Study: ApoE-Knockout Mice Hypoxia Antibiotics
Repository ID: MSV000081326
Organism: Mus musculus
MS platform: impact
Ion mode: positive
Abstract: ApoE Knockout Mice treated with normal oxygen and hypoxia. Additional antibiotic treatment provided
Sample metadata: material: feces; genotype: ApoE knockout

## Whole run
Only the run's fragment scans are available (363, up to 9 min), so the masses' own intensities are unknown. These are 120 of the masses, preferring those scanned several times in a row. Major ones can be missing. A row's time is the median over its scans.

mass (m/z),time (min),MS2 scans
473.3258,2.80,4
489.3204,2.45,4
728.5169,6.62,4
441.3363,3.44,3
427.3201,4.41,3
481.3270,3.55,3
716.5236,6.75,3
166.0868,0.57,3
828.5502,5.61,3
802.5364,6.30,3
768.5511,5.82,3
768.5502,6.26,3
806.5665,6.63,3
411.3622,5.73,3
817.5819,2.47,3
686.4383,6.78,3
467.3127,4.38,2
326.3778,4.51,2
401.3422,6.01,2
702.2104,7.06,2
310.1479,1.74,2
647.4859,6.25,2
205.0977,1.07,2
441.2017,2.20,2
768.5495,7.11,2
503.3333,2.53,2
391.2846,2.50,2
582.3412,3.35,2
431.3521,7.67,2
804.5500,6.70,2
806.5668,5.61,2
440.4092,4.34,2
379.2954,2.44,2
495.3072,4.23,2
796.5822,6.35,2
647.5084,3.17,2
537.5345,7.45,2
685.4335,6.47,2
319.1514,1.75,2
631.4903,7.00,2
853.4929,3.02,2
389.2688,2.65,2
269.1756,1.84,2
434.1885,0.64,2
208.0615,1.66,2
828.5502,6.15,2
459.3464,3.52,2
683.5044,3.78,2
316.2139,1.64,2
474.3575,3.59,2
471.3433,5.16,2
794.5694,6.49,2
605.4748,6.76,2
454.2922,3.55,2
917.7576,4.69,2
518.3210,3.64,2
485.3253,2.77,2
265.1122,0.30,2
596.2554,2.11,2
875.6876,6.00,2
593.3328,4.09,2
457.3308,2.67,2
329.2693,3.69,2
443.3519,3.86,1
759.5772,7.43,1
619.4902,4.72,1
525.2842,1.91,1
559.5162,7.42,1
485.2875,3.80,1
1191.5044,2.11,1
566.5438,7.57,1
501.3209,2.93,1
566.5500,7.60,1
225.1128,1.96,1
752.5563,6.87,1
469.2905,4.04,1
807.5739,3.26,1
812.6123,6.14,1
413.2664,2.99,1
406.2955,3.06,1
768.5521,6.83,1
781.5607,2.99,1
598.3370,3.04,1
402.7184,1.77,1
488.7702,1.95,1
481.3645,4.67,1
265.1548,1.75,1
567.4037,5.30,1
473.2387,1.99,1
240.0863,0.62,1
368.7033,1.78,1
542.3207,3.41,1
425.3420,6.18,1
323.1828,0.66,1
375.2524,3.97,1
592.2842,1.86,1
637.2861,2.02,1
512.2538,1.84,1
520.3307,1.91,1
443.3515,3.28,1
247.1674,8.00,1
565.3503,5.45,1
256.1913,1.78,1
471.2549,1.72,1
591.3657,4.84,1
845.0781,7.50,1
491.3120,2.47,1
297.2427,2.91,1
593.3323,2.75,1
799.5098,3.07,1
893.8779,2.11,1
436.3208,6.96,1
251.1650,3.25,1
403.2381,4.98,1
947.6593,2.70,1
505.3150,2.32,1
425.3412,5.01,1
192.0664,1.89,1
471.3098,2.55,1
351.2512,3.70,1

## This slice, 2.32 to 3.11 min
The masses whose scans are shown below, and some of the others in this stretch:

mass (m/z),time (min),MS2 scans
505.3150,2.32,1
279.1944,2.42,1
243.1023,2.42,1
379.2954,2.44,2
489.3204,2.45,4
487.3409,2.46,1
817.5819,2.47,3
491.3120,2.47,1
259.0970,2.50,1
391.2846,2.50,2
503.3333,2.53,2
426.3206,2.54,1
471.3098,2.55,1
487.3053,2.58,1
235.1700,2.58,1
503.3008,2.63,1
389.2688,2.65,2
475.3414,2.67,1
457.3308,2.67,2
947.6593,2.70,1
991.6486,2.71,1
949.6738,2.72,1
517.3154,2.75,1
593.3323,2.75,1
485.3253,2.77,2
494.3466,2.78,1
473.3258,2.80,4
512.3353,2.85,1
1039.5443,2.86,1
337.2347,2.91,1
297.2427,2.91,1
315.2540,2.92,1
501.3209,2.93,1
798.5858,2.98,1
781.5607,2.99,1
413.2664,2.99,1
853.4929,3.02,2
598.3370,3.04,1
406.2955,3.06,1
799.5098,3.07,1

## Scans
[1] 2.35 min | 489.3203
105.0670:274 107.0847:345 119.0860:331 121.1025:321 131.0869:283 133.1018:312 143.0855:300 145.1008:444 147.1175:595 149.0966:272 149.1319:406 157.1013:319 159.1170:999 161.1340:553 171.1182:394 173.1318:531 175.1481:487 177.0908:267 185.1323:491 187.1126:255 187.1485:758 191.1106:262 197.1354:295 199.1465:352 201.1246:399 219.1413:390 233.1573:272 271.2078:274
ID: Ion C29H45O6+, likely [M+H]+ of C29H44O6; structure open. Confidence 0.71.
Assigned peaks:
- 107.0847 C8H11+
- 119.0860 C9H11+
- 133.1018 C10H13+
- 143.0855 C11H11+
- 145.1008 C11H13+
- 147.1175 C11H15+
- 149.0966 C10H13O+
- 149.1319 C11H17+
- 157.1013 C12H13+
- 159.1170 C12H15+
- 173.1318 C13H17+
- 175.1481 C13H19+
- 177.0908 C11H13O2+
- 185.1323 C14H17+
- 187.1126 C13H15O+
- 187.1485 C14H19+

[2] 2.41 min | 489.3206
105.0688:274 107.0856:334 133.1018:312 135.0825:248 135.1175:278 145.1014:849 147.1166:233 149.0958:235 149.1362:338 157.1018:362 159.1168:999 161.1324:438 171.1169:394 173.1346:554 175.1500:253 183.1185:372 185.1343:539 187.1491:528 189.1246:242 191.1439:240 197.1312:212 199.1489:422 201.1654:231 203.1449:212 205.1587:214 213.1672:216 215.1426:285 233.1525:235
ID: The ion is C29H45O6+. Confidence 0.96.
Chance of each structure for C29H44O6 [M+H]+:
- CC1(C)CCC2(C(=O)O)CCC3=C(CCC4C3(C)CCC3C4(C)CC(O)C(O)C3(C)C(=O)O)C2C1, p=0.20
- something else, p=0.80
Assigned peaks:
- 107.0856 C8H11+
- 133.1018 C10H13+
- 135.1175 C10H15+
- 145.1014 C11H13+
- 147.1166 C11H15+
- 149.0958 C10H13O+
- 157.1018 C12H13+
- 159.1168 C12H15+
- 161.1324 C12H17+
- 171.1169 C13H15+
- 187.1491 C14H19+
- 191.1439 C13H19O+
- 199.1489 C15H19+
- 205.1587 C14H21O+
- 215.1426 C15H19O+
- 233.1525 C15H21O2+

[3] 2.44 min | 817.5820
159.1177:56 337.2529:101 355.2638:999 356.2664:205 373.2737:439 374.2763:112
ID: The ion is C48H81O10+. Confidence 1.00. Class: Steroids and steroid derivatives.
Assigned peaks:
- 159.1177 C12H15+
- 337.2529 C24H33O+
- 355.2638 C24H35O2+
- 373.2737 C24H37O3+

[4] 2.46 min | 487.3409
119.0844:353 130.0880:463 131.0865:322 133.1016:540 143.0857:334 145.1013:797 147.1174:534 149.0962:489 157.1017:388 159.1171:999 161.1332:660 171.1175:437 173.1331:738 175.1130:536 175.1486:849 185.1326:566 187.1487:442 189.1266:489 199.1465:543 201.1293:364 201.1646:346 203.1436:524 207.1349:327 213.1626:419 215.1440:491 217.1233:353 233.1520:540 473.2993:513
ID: Ion C30H47O5+, likely [M+H]+ of C30H46O5; structure open. Confidence 0.82.
Chance of each structure for C30H46O5 [M+H]+:
- 11-Anhydro-16-oxoalisol A, CC(CC(O)C(O)C(C)(C)O)C1=C2C=CC3C4(C)CCC(=O)C(C)(C)C4CCC3(C)C2(C)CC1=O, p=0.06
- actinidic acid, C=C1CCC2(C(=O)O)CCC3(C)C(=CCC4C5(C)CC(O)C(O)C(C)(CO)C5CCC43C)C2C1C, p=0.05
- something else, p=0.89
Assigned peaks:
- 131.0865 C10H11+
- 133.1016 C10H13+
- 143.0857 C11H11+
- 145.1013 C11H13+
- 147.1174 C11H15+
- 149.0962 C10H13O+
- 157.1017 C12H13+
- 159.1171 C12H15+
- 161.1332 C12H17+
- 171.1175 C13H15+
- 173.1331 C13H17+
- 175.1486 C13H19+
- 185.1326 C14H17+
- 187.1487 C14H19+
- 189.1266 C13H17O+
- 201.1646 C15H21+
- 203.1436 C14H19O+
- 213.1626 C16H21+
- 215.1440 C15H19O+
- 217.1233 C14H17O2+

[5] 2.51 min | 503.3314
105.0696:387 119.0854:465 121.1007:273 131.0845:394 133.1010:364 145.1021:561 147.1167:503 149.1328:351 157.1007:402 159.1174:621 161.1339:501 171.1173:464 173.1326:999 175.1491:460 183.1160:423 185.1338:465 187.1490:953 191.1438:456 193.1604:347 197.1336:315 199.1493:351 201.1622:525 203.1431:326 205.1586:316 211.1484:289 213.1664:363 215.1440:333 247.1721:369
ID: Low-mass fragments fit 173.1326 C13H17+, 171.1173 C13H15+, 159.1174 C12H15+, 157.1007 C12H13+, 149.1328 C11H17+, 147.1167 C11H15+, 145.1021 C11H13+, 133.1010 C10H13+, 121.1007 C9H13+, 119.0854 C9H11+, 105.0696 C8H9+.

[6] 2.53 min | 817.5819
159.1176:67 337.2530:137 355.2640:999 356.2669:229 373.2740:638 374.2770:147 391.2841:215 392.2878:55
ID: The ion is C48H81O10+. Confidence 1.00.
Assigned peaks:
- 159.1176 C12H15+
- 337.2530 C24H33O+
- 355.2640 C24H35O2+
- 373.2740 C24H37O3+
- 391.2841 C24H39O4+

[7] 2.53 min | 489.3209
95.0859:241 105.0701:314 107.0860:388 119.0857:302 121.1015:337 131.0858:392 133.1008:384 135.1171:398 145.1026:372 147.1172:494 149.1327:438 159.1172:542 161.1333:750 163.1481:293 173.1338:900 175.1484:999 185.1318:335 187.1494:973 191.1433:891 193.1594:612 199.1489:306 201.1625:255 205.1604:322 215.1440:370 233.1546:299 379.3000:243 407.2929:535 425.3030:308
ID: Ion C29H45O6+, likely [M+H]+ of C29H44O6; structure open. Confidence 0.92.
Chance of each structure for C29H44O6 [M+H]+:
- CC1(C)CCC2(C(=O)O)CCC3=C(CCC4C3(C)CCC3C4(C)CC(O)C(O)C3(C)C(=O)O)C2C1, p=0.16
- something else, p=0.84
Assigned peaks:
- 95.0859 C7H11+
- 105.0701 C8H9+
- 107.0860 C8H11+
- 119.0857 C9H11+
- 121.1015 C9H13+
- 131.0858 C10H11+
- 133.1008 C10H13+
- 135.1171 C10H15+
- 147.1172 C11H15+
- 149.1327 C11H17+
- 159.1172 C12H15+
- 161.1333 C12H17+
- 163.1481 C12H19+
- 175.1484 C13H19+
- 185.1318 C14H17+
- 191.1433 C13H19O+
- 193.1594 C13H21O+
- 199.1489 C15H19+
- 215.1440 C15H19O+
- 233.1546 C15H21O2+
- 379.3000 C27H39O+
- 407.2929 C28H39O2+
- 425.3030 C28H41O3+ loss of CH2O2 + H2O

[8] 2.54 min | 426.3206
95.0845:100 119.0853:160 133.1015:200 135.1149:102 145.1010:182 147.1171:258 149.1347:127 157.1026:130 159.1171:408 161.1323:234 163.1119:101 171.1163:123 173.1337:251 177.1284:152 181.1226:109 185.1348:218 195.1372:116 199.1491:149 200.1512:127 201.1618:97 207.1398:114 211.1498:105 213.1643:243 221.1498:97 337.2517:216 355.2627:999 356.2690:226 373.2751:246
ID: [M+NH4]+ of C24H40O5, probably Muricholic acid, CC(CCC(=O)O)C1CCC2C3C(O)C(O)C4CC(O)CCC4(C)C3CCC12C. Confidence 0.70.
Chance of each structure for C24H40O5 [M+NH4]+:
- Muricholic acid, CC(CCC(=O)O)C1CCC2C3C(O)C(O)C4CC(O)CCC4(C)C3CCC12C, p=0.70
- CC(CCC(=O)O)C1CCC2C3C(O)CC4CC(O)CCC4(C)C3C(O)CC12C, p=0.05
- something else, p=0.25
Assigned peaks:
- 119.0853 C9H11+
- 133.1015 C10H13+
- 145.1010 C11H13+
- 147.1171 C11H15+
- 159.1171 C12H15+
- 161.1323 C12H17+
- 163.1119 C11H15O+
- 171.1163 C13H15+
- 177.1284 C12H17O+
- 181.1226 C11H17O2+
- 195.1372 C12H19O2+
- 199.1491 C15H19+
- 213.1643 C16H21+
- 337.2517 C24H33O+
- 355.2627 C24H35O2+
- 373.2751 C24H37O3+ loss of 2 H2O + NH3

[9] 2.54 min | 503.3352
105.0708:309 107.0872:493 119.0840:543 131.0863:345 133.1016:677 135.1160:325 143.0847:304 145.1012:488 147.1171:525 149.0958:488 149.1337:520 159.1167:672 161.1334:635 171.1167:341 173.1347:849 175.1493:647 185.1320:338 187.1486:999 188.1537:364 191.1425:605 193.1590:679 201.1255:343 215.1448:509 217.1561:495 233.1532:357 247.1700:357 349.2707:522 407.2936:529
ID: The ion is C30H47O6+. Confidence 0.99.
Assigned peaks:
- 105.0708 C8H9+
- 131.0863 C10H11+
- 133.1016 C10H13+
- 135.1160 C10H15+
- 143.0847 C11H11+
- 145.1012 C11H13+
- 147.1171 C11H15+
- 149.0958 C10H13O+
- 159.1167 C12H15+
- 161.1334 C12H17+
- 171.1167 C13H15+
- 185.1320 C14H17+
- 187.1486 C14H19+
- 191.1425 C13H19O+
- 193.1590 C13H21O+
- 233.1532 C15H21O2+
- 247.1700 C16H23O2+
- 407.2936 C28H39O2+

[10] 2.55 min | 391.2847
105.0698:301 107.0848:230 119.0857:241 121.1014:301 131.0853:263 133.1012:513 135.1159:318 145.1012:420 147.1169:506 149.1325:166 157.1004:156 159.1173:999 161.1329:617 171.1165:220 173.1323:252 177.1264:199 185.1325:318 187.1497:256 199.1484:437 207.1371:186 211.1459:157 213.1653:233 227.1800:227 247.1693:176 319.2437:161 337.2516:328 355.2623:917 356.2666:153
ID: Elutes with scan 8, and the two masses fit one molecule, C24H40O5, as [M+NH4]+ there and [M+H-H2O]+ here. So this ion is probably C24H39O4+.
Assigned peaks:
- 105.0698 C8H9+
- 107.0848 C8H11+
- 119.0857 C9H11+
- 121.1014 C9H13+
- 131.0853 C10H11+
- 133.1012 C10H13+
- 135.1159 C10H15+
- 145.1012 C11H13+
- 147.1169 C11H15+
- 149.1325 C11H17+
- 157.1004 C12H13+
- 159.1173 C12H15+
- 161.1329 C12H17+
- 171.1165 C13H15+
- 173.1323 C13H17+
- 177.1264 C12H17O+
- 185.1325 C14H17+
- 199.1484 C15H19+
- 207.1371 C13H19O2+
- 227.1800 C17H23+
- 247.1693 C16H23O2+
- 319.2437 C24H31+
- 337.2516 C24H33O+ loss of 3 H2O
- 355.2623 C24H35O2+ loss of 2 H2O

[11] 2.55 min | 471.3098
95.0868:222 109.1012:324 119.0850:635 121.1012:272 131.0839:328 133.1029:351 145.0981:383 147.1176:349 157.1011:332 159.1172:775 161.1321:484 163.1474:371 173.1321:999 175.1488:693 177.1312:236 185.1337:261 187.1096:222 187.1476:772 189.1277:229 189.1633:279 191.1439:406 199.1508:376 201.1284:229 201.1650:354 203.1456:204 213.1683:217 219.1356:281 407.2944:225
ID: The ion is C29H43O5+. Confidence 1.00.
Assigned peaks:
- 109.1012 C8H13+
- 119.0850 C9H11+
- 121.1012 C9H13+
- 147.1176 C11H15+
- 157.1011 C12H13+
- 159.1172 C12H15+
- 161.1321 C12H17+
- 163.1474 C12H19+
- 173.1321 C13H17+
- 175.1488 C13H19+
- 187.1476 C14H19+
- 189.1277 C13H17O+
- 189.1633 C14H21+
- 191.1439 C13H19O+
- 201.1284 C14H17O+
- 201.1650 C15H21+
- 407.2944 C28H39O2+ loss of CH2O2 + H2O

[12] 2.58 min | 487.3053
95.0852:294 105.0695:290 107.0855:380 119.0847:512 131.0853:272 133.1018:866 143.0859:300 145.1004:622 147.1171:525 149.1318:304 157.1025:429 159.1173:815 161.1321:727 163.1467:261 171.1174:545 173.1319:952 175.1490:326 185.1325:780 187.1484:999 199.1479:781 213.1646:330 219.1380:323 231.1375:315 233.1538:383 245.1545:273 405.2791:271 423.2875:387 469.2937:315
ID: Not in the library, but it fragments like ilexgeninA (CC1CCC2(C(=O)O)CCC3(C)C(=CCC4C5(C)CCC(O)C(C)(C(=O)O)C5CCC43C)C2C1(C)O) offset by -16.0313 = -CH4. Likely C29H42O6, observed as [M+H]+. The formula is firmer than the structure.
Assigned peaks:
- 95.0852 C7H11+
- 105.0695 C8H9+
- 107.0855 C8H11+
- 119.0847 C9H11+
- 131.0853 C10H11+
- 133.1018 C10H13+
- 143.0859 C11H11+
- 145.1004 C11H13+
- 147.1171 C11H15+
- 149.1318 C11H17+
- 159.1173 C12H15+
- 161.1321 C12H17+
- 171.1174 C13H15+
- 173.1319 C13H17+
- 175.1490 C13H19+
- 185.1325 C14H17+
- 187.1484 C14H19+
- 199.1479 C15H19+
- 213.1646 C16H21+
- 219.1380 C14H19O2+
- 231.1375 C15H19O2+
- 405.2791 C28H37O2+
- 423.2875 C28H39O3+ loss of CH2O2 + H2O
- 469.2937 C29H41O5+ loss of H2O

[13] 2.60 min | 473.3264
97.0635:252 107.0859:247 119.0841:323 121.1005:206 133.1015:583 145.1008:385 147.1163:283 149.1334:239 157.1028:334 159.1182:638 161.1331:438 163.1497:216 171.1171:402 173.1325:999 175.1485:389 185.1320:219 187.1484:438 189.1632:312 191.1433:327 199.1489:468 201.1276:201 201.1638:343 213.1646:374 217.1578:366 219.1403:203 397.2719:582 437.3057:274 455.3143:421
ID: The ion is C29H45O5+. Confidence 1.00.
Assigned peaks:
- 107.0859 C8H11+
- 121.1005 C9H13+
- 133.1015 C10H13+
- 145.1008 C11H13+
- 147.1163 C11H15+
- 149.1334 C11H17+
- 161.1331 C12H17+
- 171.1171 C13H15+
- 173.1325 C13H17+
- 175.1485 C13H19+
- 185.1320 C14H17+
- 187.1484 C14H19+
- 189.1632 C14H21+
- 191.1433 C13H19O+
- 199.1489 C15H19+
- 201.1276 C14H17O+
- 201.1638 C15H21+
- 213.1646 C16H21+
- 217.1578 C15H21O+
- 397.2719 C26H37O3+ loss of C3H8O2
- 437.3057 C29H41O3+ loss of 2 H2O
- 455.3143 C29H43O4+ loss of H2O

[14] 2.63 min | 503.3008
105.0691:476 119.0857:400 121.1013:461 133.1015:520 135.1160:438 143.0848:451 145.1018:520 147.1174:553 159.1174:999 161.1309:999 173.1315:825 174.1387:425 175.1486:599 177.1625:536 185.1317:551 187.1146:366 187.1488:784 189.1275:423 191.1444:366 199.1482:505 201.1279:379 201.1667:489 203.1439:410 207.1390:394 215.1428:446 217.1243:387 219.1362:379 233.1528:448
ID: The ion is C29H43O7+. Confidence 0.97.
Assigned peaks:
- 105.0691 C8H9+
- 119.0857 C9H11+
- 121.1013 C9H13+
- 133.1015 C10H13+
- 135.1160 C10H15+
- 143.0848 C11H11+
- 145.1018 C11H13+
- 147.1174 C11H15+
- 159.1174 C12H15+
- 173.1315 C13H17+
- 175.1486 C13H19+
- 185.1317 C14H17+
- 187.1488 C14H19+
- 189.1275 C13H17O+
- 199.1482 C15H19+
- 201.1279 C14H17O+
- 203.1439 C14H19O+
- 207.1390 C13H19O2+
- 215.1428 C15H19O+
- 233.1528 C15H21O2+

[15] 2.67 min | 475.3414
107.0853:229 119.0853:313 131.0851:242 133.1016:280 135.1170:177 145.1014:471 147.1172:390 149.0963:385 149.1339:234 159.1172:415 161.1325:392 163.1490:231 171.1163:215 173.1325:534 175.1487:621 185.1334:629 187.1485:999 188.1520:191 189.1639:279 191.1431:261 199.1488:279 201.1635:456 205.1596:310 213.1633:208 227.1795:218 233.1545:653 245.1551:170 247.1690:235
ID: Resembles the [M+H]+ spectrum of ilexgeninA (CC1CCC2(C(=O)O)CCC3(C)C(=CCC4C5(C)CCC(O)C(C)(C(=O)O)C5CCC43C)C2C1(C)O, m/z 503.3367); the precursor differs by -CO. Ion C29H47O5+, neutral C29H46O5. Treat the relationship as a lead only.
Assigned peaks:
- 107.0853 C8H11+
- 119.0853 C9H11+
- 131.0851 C10H11+
- 133.1016 C10H13+
- 135.1170 C10H15+
- 145.1014 C11H13+
- 147.1172 C11H15+
- 159.1172 C12H15+
- 161.1325 C12H17+
- 163.1490 C12H19+
- 171.1163 C13H15+
- 173.1325 C13H17+
- 175.1487 C13H19+
- 185.1334 C14H17+
- 187.1485 C14H19+
- 189.1639 C14H21+
- 191.1431 C13H19O+
- 199.1488 C15H19+
- 201.1635 C15H21+
- 213.1633 C16H21+
- 247.1690 C16H23O2+

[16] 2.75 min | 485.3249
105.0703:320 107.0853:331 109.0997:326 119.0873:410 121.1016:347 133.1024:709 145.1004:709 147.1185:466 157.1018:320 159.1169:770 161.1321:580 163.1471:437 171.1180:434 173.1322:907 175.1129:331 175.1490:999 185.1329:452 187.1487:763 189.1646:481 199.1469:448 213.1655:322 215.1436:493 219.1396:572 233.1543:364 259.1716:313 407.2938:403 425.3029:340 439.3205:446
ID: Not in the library, but it fragments like Machaerogenin (CC1(CO)CC2C3=CCC4C5(C)CCC(O)C(C)(C)C5CCC4(C)C3(C)CCC23CC1OC3=O) offset by +13.9793 = +O -H2. Formula C30H44O5, [M+H]+. The link is tentative.
Assigned peaks:
- 105.0703 C8H9+
- 107.0853 C8H11+
- 121.1016 C9H13+
- 145.1004 C11H13+
- 157.1018 C12H13+
- 159.1169 C12H15+
- 161.1321 C12H17+
- 173.1322 C13H17+
- 175.1490 C13H19+
- 185.1329 C14H17+
- 187.1487 C14H19+
- 189.1646 C14H21+
- 215.1436 C15H19O+

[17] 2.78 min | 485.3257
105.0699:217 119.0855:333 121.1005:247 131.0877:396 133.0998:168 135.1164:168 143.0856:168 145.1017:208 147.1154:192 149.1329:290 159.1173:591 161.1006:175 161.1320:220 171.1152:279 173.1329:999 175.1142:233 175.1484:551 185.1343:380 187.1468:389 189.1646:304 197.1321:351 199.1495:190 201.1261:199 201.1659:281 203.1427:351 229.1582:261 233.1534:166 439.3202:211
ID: The ion is C30H45O5+. Confidence 1.00.
Assigned peaks:
- 105.0699 C8H9+
- 119.0855 C9H11+
- 121.1005 C9H13+
- 135.1164 C10H15+
- 143.0856 C11H11+
- 145.1017 C11H13+
- 149.1329 C11H17+
- 159.1173 C12H15+
- 161.1320 C12H17+
- 173.1329 C13H17+
- 175.1484 C13H19+
- 189.1646 C14H21+
- 197.1321 C15H17+
- 203.1427 C14H19O+
- 229.1582 C16H21O+
- 233.1534 C15H21O2+
- 439.3202 C29H43O3+ loss of CH2O2

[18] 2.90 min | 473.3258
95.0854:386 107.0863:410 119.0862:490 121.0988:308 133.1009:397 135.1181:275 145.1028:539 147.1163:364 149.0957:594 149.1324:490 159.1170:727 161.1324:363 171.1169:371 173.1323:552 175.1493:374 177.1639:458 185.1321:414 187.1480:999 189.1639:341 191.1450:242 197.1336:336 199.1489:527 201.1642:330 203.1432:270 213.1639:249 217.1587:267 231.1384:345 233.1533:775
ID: The ion is C29H45O5+. Confidence 1.00.
Assigned peaks:
- 95.0854 C7H11+
- 107.0863 C8H11+
- 119.0862 C9H11+
- 133.1009 C10H13+
- 147.1163 C11H15+
- 149.0957 C10H13O+
- 149.1324 C11H17+
- 159.1170 C12H15+
- 161.1324 C12H17+
- 171.1169 C13H15+
- 173.1323 C13H17+
- 177.1639 C13H21+
- 185.1321 C14H17+
- 187.1480 C14H19+
- 189.1639 C14H21+
- 197.1336 C15H17+
- 199.1489 C15H19+
- 201.1642 C15H21+
- 203.1432 C14H19O+
- 213.1639 C16H21+
- 217.1587 C15H21O+
- 231.1384 C15H19O2+
- 233.1533 C15H21O2+

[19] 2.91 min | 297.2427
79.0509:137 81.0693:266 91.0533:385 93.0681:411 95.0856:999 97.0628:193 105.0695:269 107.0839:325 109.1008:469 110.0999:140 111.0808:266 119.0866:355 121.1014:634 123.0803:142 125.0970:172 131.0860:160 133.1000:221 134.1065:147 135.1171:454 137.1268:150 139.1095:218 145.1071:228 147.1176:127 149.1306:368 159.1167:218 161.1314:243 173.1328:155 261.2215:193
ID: The ion is C18H33O3+. Confidence 1.00.
Assigned peaks:
- 81.0693 C6H9+
- 91.0533 C7H7+
- 95.0856 C7H11+
- 105.0695 C8H9+
- 109.1008 C8H13+
- 111.0808 C7H11O+
- 121.1014 C9H13+
- 123.0803 C8H11O+
- 125.0970 C8H13O+
- 131.0860 C10H11+
- 135.1171 C10H15+
- 147.1176 C11H15+
- 159.1167 C12H15+
- 261.2215 C18H29O+ loss of 2 H2O

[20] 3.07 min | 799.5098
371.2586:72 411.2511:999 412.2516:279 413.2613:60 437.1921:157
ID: The ion is C48H72NaO8+. Confidence 1.00.
Assigned peaks:
- 371.2586 C24H35O3+

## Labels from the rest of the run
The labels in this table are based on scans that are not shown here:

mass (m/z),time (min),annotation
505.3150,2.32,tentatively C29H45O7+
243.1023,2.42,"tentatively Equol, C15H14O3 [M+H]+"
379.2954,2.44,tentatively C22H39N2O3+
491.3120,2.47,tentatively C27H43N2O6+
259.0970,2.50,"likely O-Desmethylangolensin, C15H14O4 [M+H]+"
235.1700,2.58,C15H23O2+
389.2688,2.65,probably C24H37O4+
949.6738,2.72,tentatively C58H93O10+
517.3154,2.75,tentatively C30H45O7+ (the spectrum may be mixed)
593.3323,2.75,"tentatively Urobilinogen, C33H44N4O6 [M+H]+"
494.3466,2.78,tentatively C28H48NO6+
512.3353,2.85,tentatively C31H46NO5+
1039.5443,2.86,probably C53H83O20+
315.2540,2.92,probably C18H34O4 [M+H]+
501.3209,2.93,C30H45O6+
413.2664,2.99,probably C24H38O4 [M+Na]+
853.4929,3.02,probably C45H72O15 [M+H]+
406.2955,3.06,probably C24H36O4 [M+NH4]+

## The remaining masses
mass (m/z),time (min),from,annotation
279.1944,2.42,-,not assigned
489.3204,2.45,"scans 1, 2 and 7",probably C29H44O6 [M+H]+
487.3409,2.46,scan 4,probably C30H46O5 [M+H]+
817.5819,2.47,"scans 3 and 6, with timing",probably [2M+H]+ of the molecule that gives 426.3206 (likely Muricholic acid)
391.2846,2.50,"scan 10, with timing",probably [M+H-H2O]+ of the molecule that gives 426.3206 (likely Muricholic acid)
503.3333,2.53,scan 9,C30H47O6+
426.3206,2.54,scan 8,"likely Muricholic acid, C24H40O5 [M+NH4]+"
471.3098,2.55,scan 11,C29H43O5+
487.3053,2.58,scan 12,probably C29H42O6 [M+H]+
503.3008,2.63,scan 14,C29H43O7+
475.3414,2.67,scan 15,probably C29H46O5 [M+H]+
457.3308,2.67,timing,probably [M+H-H2O]+ of the molecule that gives 475.3414 (C29H46O5)
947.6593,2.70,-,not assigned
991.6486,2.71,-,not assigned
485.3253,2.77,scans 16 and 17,probably C30H44O5 [M+H]+
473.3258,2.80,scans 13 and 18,C29H45O5+
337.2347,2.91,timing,probably [M+Na]+ of the molecule that gives 315.2540 (C18H34O4)
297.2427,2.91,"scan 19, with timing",probably [M+H-H2O]+ of the molecule that gives 315.2540 (C18H34O4)
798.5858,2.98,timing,probably [2M+NH4]+ of the molecule that gives 413.2664 (C24H38O4)
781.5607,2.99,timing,probably [2M+H]+ of the molecule that gives 413.2664 (C24H38O4)
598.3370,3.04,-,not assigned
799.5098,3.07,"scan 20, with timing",probably [2M+Na]+ of the molecule that gives 406.2955 (C24H36O4)

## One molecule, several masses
- At 2.54 min, 3 masses probably come from one molecule, likely Muricholic acid (C24H40O5): 426.3206 [M+NH4]+, 391.2846 [M+H-H2O]+ and 817.5819 [2M+H]+.
- At 2.67 min, 2 masses probably come from one molecule, C29H46O5: 475.3414 [M+H]+ and 457.3308 [M+H-H2O]+.
- At 2.92 min, 3 masses probably come from one molecule, C18H34O4: 315.2540 [M+H]+, 337.2347 [M+Na]+ and 297.2427 [M+H-H2O]+.
- At 2.99 min, 3 masses probably come from one molecule, C24H38O4: 413.2664 [M+Na]+, 781.5607 [2M+H]+ and 798.5858 [2M+NH4]+.
- At 3.06 min, 2 masses probably come from one molecule, C24H36O4: 406.2955 [M+NH4]+ and 799.5098 [2M+Na]+.